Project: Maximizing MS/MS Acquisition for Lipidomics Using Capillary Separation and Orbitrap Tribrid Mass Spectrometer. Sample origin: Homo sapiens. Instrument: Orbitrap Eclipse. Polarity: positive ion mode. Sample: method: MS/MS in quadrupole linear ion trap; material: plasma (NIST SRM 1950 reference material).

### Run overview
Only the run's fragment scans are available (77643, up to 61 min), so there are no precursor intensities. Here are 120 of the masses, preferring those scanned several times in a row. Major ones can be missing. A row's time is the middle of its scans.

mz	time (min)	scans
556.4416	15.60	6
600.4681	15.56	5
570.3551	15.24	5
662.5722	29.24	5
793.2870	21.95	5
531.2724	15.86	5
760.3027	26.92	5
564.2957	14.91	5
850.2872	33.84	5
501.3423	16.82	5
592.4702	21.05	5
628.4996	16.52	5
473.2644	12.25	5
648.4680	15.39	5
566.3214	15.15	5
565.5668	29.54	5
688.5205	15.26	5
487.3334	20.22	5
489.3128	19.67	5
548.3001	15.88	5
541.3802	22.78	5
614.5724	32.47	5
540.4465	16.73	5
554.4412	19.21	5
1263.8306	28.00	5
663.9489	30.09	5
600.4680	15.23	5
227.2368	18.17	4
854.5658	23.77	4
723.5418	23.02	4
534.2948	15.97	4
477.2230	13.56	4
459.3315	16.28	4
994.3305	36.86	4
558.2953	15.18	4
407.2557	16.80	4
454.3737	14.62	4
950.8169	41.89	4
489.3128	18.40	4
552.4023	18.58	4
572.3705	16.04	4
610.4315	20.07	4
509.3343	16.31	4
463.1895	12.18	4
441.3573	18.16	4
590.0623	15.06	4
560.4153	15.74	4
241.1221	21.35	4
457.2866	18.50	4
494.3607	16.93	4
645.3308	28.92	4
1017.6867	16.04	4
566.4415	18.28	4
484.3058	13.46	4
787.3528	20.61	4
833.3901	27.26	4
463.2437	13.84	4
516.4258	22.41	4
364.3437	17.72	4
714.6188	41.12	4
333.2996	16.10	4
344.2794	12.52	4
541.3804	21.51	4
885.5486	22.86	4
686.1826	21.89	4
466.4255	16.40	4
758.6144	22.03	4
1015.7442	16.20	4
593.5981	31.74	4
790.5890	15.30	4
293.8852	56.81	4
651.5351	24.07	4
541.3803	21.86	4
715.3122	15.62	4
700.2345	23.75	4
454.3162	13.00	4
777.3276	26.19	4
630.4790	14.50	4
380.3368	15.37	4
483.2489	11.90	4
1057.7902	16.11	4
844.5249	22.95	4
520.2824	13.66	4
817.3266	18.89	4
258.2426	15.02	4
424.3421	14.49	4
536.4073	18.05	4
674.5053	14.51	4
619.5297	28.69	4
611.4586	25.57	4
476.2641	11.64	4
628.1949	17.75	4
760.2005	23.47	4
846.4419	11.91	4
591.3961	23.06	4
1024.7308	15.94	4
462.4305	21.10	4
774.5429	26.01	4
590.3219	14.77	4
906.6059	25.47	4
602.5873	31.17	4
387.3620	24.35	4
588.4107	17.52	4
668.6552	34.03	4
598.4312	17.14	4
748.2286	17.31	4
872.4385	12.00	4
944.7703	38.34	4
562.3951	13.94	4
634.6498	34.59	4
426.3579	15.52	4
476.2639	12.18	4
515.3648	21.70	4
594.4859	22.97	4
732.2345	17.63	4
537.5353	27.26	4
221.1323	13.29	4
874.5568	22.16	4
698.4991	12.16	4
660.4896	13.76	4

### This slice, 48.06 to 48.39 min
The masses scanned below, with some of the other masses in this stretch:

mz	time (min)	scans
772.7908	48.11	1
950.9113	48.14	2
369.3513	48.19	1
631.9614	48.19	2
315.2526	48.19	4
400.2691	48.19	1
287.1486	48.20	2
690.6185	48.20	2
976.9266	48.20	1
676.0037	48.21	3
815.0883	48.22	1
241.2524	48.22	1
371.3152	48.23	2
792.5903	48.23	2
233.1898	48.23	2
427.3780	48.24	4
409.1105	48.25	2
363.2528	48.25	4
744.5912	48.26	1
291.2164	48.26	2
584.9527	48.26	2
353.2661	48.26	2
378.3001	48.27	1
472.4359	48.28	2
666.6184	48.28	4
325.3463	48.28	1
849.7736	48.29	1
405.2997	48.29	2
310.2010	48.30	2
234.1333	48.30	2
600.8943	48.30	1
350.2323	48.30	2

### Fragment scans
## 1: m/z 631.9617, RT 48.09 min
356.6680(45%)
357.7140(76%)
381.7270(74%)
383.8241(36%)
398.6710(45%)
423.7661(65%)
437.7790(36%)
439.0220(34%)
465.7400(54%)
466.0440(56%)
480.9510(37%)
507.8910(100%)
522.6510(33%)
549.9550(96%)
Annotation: Reads as inorganic or metal-containing ion.

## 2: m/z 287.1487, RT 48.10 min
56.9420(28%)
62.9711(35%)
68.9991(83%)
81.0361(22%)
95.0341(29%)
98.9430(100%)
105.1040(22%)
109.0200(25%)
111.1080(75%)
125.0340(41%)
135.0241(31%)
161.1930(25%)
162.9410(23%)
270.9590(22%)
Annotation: Not annotated.

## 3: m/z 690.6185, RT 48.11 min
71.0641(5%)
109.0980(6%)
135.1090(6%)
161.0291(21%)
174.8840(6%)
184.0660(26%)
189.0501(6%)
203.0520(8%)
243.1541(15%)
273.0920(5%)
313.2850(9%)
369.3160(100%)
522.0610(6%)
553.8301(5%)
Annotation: Tentative composition C47H80NO2+. This scan alone may not settle the call.

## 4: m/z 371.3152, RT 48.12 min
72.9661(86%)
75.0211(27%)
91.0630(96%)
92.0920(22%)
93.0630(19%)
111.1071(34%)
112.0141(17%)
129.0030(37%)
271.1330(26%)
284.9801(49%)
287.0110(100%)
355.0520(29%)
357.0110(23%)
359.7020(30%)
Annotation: Unassigned.

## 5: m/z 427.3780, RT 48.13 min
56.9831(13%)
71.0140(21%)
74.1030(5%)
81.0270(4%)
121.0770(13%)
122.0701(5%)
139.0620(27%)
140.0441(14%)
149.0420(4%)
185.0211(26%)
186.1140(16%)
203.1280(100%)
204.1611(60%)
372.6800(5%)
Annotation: Tentative composition C26H51O4+. Some main peaks are unassigned, so the spectrum may be mixed.

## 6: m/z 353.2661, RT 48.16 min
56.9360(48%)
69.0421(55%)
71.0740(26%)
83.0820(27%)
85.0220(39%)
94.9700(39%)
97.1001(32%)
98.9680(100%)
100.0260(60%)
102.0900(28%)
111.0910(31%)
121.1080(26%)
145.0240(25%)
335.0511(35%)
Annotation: No annotation.

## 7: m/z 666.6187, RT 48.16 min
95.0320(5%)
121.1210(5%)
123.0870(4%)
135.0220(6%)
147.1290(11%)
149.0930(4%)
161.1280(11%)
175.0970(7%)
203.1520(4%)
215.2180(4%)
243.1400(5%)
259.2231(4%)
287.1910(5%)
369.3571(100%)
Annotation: The ion is C45H80NO2+.

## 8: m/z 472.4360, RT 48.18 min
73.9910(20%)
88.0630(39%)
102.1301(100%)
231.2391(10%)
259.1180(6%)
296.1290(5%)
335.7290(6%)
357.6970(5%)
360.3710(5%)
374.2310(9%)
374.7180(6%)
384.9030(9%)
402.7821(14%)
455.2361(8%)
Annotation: Tentative composition C28H58NO4+. This scan alone may not settle the call. Some main peaks are unassigned, so the spectrum may be mixed.

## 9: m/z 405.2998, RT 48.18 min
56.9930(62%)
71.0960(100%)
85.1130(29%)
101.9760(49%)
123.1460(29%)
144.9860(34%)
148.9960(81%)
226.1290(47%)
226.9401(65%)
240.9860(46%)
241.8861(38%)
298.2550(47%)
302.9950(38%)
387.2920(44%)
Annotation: Tentative composition C25H41O4+. Some main peaks are unassigned, so the spectrum may be mixed.

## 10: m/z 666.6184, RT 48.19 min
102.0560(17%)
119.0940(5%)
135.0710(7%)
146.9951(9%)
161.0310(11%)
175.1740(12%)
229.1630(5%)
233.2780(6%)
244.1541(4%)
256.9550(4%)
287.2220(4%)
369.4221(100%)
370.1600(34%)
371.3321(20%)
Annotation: The ion is C45H80NO2+. This scan alone may not settle the call. Some main peaks are unassigned, so the spectrum may be mixed.

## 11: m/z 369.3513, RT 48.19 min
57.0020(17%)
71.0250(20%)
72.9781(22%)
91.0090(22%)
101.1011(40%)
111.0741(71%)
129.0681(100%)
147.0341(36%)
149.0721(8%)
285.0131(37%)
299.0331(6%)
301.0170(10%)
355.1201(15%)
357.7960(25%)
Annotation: Tentative composition C27H45+. May be an in-source fragment. Some main peaks are unassigned, so the spectrum may be mixed.

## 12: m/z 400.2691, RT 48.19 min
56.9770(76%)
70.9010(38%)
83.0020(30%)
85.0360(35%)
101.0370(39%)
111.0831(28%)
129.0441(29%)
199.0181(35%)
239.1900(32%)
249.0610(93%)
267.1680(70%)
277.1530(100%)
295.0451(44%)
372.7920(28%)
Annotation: Tentative composition C21H38NO6+. Some main peaks are unassigned, so the spectrum may be mixed.

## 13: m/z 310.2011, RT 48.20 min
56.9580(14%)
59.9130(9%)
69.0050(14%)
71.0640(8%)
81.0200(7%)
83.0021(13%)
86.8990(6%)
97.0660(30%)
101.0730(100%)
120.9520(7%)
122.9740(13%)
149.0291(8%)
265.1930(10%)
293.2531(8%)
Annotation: Tentative composition C17H28NO4+. Some main peaks are unassigned, so the spectrum may be mixed.

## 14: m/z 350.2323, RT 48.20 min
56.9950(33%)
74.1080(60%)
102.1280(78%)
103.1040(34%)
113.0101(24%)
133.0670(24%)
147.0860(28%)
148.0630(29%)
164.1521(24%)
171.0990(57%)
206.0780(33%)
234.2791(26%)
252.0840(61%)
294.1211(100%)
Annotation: Tentative composition C20H32NO4+. Some main peaks are unassigned, so the spectrum may be mixed.

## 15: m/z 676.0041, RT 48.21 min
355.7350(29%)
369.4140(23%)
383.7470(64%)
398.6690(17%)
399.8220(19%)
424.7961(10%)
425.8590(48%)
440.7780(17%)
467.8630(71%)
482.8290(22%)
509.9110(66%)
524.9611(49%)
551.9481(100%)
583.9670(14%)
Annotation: Reads as inorganic or metal-containing ion.

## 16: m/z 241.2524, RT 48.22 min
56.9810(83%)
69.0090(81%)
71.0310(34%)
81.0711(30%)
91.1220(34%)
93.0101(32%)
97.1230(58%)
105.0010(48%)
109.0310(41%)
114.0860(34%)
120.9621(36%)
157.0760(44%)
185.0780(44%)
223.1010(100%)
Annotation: No confident match or formula.

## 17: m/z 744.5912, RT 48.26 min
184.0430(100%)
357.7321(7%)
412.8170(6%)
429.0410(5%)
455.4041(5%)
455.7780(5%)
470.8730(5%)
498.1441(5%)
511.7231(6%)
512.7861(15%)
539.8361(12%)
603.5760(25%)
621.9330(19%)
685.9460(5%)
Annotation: Tentative composition C42H83NO7P+. Class: Glycerophospholipids.

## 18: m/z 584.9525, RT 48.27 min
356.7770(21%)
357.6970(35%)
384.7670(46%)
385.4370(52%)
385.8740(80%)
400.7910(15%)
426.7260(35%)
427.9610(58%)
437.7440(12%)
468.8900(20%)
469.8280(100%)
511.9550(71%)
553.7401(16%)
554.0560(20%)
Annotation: Reads as inorganic or metal-containing ion.

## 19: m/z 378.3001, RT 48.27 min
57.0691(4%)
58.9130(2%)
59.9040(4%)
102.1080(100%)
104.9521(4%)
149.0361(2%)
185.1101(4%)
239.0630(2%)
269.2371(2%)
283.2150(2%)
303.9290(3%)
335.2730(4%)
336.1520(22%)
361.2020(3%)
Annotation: Tentative composition C23H40NO3+. Some main peaks are unassigned, so the spectrum may be mixed.

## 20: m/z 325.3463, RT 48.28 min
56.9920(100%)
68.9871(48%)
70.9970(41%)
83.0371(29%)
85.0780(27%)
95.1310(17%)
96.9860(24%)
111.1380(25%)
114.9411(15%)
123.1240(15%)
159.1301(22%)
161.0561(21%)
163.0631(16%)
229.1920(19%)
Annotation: No confident match or formula.

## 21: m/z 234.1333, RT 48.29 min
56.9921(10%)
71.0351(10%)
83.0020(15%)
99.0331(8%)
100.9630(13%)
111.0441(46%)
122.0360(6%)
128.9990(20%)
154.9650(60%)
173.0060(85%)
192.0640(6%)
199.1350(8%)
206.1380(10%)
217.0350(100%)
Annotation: Tentative composition C10H20NO5+. This scan alone may not settle the call. Some main peaks are unassigned, so the spectrum may be mixed.

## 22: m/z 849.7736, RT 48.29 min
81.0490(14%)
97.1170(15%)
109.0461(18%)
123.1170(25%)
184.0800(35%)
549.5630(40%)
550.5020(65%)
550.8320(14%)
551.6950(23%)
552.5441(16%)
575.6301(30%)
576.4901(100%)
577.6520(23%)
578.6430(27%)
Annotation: Unassigned.

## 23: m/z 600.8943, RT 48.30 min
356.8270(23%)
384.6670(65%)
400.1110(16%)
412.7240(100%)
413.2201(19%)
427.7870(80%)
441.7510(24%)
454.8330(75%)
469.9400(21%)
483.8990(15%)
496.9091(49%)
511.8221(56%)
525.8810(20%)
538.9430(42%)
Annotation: Reads as inorganic or metal-containing ion.

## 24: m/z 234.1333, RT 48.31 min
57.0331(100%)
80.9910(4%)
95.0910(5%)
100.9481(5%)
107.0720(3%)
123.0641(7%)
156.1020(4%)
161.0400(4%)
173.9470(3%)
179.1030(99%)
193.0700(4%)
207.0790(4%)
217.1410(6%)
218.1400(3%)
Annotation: Tentative composition C10H20NO5+.
Assigned peaks: m/z 57.0331 C3H5O+; m/z 123.0641 C4H11O4+; m/z 156.1020 C8H14NO2+ (loss of C2H6O3)

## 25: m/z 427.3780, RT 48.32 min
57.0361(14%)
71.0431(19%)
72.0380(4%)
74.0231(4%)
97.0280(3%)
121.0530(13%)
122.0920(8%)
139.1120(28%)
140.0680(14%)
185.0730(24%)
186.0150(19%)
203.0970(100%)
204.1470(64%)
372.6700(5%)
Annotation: Tentative composition C26H51O4+. Some main peaks are unassigned, so the spectrum may be mixed.

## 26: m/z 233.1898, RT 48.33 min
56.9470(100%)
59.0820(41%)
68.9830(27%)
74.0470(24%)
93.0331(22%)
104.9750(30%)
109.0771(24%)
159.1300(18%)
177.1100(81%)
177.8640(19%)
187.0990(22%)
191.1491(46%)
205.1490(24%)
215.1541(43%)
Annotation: Unassigned.

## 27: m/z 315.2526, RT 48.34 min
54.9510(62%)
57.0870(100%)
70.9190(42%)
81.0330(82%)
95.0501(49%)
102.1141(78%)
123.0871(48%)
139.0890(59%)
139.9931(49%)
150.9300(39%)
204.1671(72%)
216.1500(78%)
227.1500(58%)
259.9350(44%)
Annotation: Tentative composition C18H35O4+. This scan alone may not settle the call. Some main peaks are unassigned, so the spectrum may be mixed.

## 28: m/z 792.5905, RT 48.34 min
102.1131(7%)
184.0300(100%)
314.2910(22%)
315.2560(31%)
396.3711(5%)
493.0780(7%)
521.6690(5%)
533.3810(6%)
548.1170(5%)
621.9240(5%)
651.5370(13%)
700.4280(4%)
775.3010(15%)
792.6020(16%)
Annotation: Tentatively the lipid PC 38:4 (C46H84NO8P, [M+H-H2O]+).

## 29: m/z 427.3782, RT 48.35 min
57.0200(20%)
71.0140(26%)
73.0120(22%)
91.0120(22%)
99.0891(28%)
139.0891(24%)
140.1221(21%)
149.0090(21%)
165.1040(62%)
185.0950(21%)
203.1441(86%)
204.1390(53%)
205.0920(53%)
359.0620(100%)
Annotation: The ion is C26H51O4+. This scan alone may not settle the call. Some main peaks are unassigned, so the spectrum may be mixed.

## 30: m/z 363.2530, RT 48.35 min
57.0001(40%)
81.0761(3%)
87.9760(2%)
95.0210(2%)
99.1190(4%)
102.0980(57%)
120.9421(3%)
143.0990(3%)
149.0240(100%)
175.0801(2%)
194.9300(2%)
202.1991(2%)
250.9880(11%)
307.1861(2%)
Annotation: Tentative composition C22H35O4+.

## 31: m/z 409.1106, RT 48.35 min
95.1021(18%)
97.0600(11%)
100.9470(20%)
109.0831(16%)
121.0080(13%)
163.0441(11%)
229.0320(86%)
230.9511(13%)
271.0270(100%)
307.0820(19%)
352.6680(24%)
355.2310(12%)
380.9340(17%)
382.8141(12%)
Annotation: No annotation.

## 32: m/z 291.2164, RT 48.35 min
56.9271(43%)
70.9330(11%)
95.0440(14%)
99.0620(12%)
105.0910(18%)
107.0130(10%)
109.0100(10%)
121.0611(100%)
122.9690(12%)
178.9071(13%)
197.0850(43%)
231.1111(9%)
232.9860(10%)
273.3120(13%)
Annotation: Unknown.

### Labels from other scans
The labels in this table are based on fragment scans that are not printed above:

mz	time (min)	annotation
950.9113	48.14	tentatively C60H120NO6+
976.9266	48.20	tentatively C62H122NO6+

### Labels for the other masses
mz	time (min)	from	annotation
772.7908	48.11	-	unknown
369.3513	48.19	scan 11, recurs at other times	tentatively C27H45+ (the spectrum may be mixed) (perhaps background, or a peak's tail)
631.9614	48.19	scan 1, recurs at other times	probably an inorganic or metal-containing ion (perhaps background, or a peak's tail)
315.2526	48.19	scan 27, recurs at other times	tentatively C18H35O4+ (the spectrum may be mixed) (perhaps background, or a peak's tail)
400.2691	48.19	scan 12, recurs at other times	tentatively C21H38NO6+ (the spectrum may be mixed) (perhaps background, or a peak's tail)
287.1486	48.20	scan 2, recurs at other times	unknown (perhaps background, or a peak's tail)
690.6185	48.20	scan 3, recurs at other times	tentatively C47H80NO2+ (perhaps background, or a peak's tail)
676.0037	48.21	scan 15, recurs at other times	probably an inorganic or metal-containing ion (perhaps background, or a peak's tail)
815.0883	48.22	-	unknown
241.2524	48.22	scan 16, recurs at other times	unknown (perhaps background, or a peak's tail)
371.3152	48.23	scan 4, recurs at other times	unknown (perhaps background, or a peak's tail)
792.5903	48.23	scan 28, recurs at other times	tentatively PC 38:4, C46H84NO8P [M+H-H2O]+ (perhaps background, or a peak's tail)
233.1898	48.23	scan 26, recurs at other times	unknown (perhaps background, or a peak's tail)
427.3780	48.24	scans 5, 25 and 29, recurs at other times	tentatively C26H51O4+ (the spectrum may be mixed) (perhaps background, or a peak's tail)
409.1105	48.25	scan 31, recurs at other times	unknown (perhaps background, or a peak's tail)
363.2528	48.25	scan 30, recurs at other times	tentatively C22H35O4+ (perhaps background, or a peak's tail)
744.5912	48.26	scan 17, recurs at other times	tentatively C42H83NO7P+ (perhaps background, or a peak's tail)
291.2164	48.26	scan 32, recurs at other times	unknown (perhaps background, or a peak's tail)
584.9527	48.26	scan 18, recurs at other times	probably an inorganic or metal-containing ion (perhaps background, or a peak's tail)
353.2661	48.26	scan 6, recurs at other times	unknown (perhaps background, or a peak's tail)
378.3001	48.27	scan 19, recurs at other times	tentatively C23H40NO3+ (the spectrum may be mixed) (perhaps background, or a peak's tail)
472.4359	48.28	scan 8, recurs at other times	tentatively C28H58NO4+ (the spectrum may be mixed) (perhaps background, or a peak's tail)
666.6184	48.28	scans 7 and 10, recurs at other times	probably C45H80NO2+ (perhaps background, or a peak's tail)
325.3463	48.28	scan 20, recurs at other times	unknown (perhaps background, or a peak's tail)
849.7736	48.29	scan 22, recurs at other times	unknown (perhaps background, or a peak's tail)
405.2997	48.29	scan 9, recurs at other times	tentatively C25H41O4+ (the spectrum may be mixed) (perhaps background, or a peak's tail)
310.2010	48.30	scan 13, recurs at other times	tentatively C17H28NO4+ (the spectrum may be mixed) (perhaps background, or a peak's tail)
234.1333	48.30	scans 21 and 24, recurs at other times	tentatively C10H20NO5+ (the spectrum may be mixed) (perhaps background, or a peak's tail)
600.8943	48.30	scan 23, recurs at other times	probably an inorganic or metal-containing ion (perhaps background, or a peak's tail)
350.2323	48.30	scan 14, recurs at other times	tentatively C20H32NO4+ (the spectrum may be mixed) (perhaps background, or a peak's tail)